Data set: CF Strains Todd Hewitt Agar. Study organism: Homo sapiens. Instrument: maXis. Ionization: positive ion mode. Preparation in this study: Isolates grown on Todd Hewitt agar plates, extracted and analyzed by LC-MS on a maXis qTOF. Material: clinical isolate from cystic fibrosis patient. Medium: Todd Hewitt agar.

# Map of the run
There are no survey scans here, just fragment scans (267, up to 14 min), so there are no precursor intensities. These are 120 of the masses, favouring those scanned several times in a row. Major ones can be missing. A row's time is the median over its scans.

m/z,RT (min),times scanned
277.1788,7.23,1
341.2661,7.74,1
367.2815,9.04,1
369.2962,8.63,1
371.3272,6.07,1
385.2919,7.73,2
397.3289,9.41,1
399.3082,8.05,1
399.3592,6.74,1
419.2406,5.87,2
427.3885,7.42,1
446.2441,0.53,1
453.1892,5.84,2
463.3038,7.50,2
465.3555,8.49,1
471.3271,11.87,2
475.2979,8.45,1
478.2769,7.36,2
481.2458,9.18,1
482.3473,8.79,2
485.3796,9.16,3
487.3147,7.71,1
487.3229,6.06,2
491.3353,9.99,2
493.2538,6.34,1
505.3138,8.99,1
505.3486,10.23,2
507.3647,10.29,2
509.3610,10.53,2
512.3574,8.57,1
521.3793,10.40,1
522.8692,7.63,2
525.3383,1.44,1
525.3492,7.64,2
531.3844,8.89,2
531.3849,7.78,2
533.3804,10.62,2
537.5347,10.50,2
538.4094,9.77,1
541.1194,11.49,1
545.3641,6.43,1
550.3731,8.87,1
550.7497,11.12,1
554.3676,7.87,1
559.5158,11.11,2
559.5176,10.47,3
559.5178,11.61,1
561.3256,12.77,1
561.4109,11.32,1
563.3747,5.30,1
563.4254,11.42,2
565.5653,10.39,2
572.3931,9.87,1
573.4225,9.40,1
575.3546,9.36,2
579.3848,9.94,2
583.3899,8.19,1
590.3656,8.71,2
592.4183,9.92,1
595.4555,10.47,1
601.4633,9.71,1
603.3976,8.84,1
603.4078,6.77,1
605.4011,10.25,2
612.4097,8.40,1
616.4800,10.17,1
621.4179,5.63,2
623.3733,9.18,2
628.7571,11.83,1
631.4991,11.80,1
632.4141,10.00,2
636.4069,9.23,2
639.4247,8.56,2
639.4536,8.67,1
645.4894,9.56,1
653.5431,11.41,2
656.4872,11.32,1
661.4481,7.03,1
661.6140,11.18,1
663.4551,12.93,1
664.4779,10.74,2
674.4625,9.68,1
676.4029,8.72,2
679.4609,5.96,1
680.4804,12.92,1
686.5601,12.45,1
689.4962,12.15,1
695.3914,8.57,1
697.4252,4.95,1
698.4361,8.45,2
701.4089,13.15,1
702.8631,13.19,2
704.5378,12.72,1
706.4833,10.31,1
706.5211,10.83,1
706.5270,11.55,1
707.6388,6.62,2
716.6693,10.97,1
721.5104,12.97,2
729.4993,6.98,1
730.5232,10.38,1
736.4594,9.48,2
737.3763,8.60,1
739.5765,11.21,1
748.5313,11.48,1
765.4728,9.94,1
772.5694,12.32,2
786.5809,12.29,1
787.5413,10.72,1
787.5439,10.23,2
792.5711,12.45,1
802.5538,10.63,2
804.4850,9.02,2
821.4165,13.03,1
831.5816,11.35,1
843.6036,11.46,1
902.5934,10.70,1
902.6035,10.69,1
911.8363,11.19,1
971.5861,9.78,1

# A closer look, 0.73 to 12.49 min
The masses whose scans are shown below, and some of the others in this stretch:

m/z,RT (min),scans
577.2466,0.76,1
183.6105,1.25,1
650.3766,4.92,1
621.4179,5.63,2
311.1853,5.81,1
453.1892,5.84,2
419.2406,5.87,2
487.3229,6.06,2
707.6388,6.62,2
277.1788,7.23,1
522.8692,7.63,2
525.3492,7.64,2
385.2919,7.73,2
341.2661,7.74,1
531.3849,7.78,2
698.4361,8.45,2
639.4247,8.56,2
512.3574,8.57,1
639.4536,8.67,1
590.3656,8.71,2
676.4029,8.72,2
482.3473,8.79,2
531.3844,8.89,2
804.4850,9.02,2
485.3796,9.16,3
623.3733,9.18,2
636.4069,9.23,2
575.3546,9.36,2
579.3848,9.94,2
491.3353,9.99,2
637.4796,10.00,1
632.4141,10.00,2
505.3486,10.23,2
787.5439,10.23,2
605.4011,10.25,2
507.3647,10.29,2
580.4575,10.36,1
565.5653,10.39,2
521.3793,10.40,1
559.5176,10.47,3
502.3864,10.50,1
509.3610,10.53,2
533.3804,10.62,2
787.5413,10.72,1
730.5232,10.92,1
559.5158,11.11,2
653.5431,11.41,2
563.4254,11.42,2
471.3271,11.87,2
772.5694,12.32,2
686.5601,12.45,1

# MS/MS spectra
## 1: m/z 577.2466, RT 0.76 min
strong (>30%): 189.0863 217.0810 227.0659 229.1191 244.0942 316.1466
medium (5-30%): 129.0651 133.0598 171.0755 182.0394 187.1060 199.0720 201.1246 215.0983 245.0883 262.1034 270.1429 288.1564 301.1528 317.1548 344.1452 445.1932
Likely formula C22H36N6O12 ([M+H]+, ion C22H37N6O12+). Likely class: Carboxylic acids and derivatives.
Peaks:
  m/z 129.0651 C5H9N2O2+
  m/z 133.0598 C4H9N2O3+
  m/z 171.0755 C7H11N2O3+
  m/z 182.0394 C3H8N3O6+
  m/z 215.0983 C4H15N4O6+
  m/z 245.0883 C8H13N4O5+
  m/z 262.1034 C9H16N3O6+
  m/z 270.1429 C12H20N3O4+
  m/z 301.1528 C17H21N2O3+
  m/z 445.1932 C18H29N4O9+ loss of C4H8N2O3

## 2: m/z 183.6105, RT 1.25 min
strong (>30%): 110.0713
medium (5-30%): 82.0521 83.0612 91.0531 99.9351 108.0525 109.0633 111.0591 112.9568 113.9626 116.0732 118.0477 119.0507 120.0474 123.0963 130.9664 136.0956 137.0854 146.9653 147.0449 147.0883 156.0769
No formula scored well. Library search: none.

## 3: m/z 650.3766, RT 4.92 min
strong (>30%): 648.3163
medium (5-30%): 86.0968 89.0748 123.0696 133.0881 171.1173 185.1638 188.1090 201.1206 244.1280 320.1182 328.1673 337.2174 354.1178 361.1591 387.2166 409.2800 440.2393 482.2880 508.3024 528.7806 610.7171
Low-mass fragments fit 171.1173 C13H15+, 86.0968 C5H12N+. Commonly read as 86.0968 (leucine or isoleucine immonium), though other structures fit. No formula scored well. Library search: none.

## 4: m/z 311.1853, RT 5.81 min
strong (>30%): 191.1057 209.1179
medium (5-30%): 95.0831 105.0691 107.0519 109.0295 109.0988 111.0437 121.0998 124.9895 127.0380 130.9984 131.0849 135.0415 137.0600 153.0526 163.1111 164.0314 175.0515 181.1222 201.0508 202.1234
Likely formula C17H26O5 ([M+H]+, ion C17H27O5+).

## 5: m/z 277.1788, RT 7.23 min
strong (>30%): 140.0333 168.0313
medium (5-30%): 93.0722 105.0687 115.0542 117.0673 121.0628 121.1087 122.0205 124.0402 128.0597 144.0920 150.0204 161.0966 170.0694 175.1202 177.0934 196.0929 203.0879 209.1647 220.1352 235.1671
Neutral losses: C2H2O to 235.1671. Low-mass fragments fit 115.0542 C9H7+. No formula scored well. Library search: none.

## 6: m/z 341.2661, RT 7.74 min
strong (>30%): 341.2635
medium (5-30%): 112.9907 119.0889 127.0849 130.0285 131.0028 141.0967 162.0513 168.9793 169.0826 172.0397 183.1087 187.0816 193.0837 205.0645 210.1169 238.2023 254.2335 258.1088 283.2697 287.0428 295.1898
Best ion formula, uncertain: C23H34NO+. What was isolated is the M+1 isotope of that ion.

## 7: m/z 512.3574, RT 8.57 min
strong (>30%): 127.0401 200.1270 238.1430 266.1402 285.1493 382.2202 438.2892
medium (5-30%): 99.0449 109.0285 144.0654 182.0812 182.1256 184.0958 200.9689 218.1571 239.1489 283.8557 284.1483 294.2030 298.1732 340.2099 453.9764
Low-mass fragments fit 144.0654 C6H10NO3+, 99.0449 C5H7O2+. No formula scored well. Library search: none.

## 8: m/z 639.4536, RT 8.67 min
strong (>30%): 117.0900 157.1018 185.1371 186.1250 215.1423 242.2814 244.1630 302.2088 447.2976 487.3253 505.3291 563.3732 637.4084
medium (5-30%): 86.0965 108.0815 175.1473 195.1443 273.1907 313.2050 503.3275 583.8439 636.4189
Low-mass fragments fit 157.1018 C12H13+, 108.0815 C7H10N+, 86.0965 C5H12N+. Commonly read as 86.0965 (leucine or isoleucine immonium), though other structures fit. No formula scored well. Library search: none.

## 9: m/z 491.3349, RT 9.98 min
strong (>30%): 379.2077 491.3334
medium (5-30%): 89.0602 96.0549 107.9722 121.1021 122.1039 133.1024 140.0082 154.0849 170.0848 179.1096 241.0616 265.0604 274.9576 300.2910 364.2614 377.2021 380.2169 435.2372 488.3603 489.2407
Low-mass fragments fit 121.1021 C9H13+, 89.0602 C4H9O2+. Commonly read as 89.0602 (polyethylene glycol unit), though other structures fit. No formula scored well. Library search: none.

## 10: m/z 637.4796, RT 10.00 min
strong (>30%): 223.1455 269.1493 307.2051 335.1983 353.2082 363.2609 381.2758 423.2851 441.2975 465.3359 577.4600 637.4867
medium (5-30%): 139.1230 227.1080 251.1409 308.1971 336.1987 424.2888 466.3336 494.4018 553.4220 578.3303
Neutral losses: C2H4O2 to 577.4600. Low-mass fragments fit 139.1230 C8H15N2+. Ranked ion formulas (unconfirmed): C36H65N2O7+ 0.12. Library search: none.

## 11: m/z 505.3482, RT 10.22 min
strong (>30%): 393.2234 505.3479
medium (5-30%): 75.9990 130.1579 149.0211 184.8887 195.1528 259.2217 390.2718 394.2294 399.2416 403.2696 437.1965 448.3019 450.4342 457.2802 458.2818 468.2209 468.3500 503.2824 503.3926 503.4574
Low-mass fragments fit 130.1579 C8H20N+. No formula scored well. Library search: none.

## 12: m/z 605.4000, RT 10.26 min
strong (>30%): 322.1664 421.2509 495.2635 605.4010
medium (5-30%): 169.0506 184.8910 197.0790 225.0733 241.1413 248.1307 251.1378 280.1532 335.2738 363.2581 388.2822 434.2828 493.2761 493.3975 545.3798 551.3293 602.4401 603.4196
Neutral losses: C2H4O2 to 545.3798. No formula scored well. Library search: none.

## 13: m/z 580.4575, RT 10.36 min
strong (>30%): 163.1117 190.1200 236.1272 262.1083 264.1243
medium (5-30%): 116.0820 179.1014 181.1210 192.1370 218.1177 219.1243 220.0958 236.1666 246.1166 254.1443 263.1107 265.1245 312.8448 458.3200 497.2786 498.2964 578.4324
Best ion formula, uncertain: C34H62NO6+. Another ion of the same compound would help confirm this.
Peaks:
  m/z 163.1117 C11H15O+
  m/z 181.1210 C11H17O2+
  m/z 192.1370 C12H18NO+
  m/z 218.1177 C13H16NO2+
  m/z 220.0958 C12H14NO3+
  m/z 236.1272 C13H18NO3+
  m/z 262.1083 C14H16NO4+
  m/z 264.1243 C14H18NO4+

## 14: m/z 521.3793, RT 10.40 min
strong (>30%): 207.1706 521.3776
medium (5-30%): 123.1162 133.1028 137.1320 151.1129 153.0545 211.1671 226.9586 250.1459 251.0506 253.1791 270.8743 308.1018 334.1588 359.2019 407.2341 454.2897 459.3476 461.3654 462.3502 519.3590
Low-mass fragments fit 137.1320 C10H17+, 123.1162 C9H15+. No formula scored well. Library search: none.

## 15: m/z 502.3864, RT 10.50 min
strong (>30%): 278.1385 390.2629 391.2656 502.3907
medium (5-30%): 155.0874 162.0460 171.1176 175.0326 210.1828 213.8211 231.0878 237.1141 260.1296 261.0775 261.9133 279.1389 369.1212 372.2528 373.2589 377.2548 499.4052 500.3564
Best ion formula, uncertain: C31H52NO4+. This scan alone may not settle the call.
Peaks:
  m/z 171.1176 C13H15+
  m/z 210.1828 C13H24NO+
  m/z 278.1385 C15H20NO4+
  m/z 372.2528 C23H34NO3+ loss of C8H18O
  m/z 390.2629 C23H36NO4+ loss of C8H16
  m/z 502.3907 precursor

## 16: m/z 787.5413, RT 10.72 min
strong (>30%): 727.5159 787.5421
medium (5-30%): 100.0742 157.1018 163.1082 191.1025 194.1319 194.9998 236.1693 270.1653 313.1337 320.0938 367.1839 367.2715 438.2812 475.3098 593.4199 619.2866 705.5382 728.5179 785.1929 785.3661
Neutral losses: C2H4O2 to 727.5159. Low-mass fragments fit 157.1018 C12H13+. No formula scored well. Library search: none.

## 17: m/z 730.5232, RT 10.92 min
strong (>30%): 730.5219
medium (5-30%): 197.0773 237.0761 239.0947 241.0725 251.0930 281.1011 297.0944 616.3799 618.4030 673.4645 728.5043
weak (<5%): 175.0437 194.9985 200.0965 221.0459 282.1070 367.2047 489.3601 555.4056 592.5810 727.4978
Ranked ion formulas (unconfirmed): C41H73NNaO8+ 0.09. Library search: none.

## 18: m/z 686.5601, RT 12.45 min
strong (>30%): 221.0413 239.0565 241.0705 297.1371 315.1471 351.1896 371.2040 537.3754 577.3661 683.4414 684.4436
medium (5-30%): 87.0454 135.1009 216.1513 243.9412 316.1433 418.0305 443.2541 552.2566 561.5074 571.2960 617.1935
Best ion formula, uncertain: C39H76NO8+. This scan alone may not settle the call.

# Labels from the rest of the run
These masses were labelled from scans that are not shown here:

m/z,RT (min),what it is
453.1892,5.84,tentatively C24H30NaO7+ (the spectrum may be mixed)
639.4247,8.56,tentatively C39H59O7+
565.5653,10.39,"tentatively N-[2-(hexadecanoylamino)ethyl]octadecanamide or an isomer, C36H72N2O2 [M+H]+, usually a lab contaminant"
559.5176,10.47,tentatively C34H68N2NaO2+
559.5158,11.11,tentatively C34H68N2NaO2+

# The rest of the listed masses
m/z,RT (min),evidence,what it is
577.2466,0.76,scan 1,probably C22H36N6O12 [M+H]+
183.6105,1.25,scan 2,no label
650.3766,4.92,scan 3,no label
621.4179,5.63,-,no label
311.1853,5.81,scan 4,probably C17H26O5 [M+H]+
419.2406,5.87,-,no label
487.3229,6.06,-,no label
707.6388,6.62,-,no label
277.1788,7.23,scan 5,no label
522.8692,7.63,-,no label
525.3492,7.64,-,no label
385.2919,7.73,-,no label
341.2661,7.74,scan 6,perhaps an isotope peak of C23H34NO+
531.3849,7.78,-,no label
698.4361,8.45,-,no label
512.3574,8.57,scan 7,no label
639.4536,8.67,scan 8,no label
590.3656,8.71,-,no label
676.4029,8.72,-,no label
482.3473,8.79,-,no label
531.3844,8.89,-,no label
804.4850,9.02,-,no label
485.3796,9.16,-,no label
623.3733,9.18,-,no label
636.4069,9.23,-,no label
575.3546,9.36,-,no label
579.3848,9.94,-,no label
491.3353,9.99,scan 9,no label
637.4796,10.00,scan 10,no label
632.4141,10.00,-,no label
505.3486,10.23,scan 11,no label
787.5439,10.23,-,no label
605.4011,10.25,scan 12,no label
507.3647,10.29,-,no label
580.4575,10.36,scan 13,tentatively C34H62NO6+
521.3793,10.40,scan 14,no label
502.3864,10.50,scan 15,tentatively C31H52NO4+
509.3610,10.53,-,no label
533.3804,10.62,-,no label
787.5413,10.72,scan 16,no label
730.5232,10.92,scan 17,no label
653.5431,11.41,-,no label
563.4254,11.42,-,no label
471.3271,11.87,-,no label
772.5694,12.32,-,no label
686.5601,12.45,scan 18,tentatively C39H76NO8+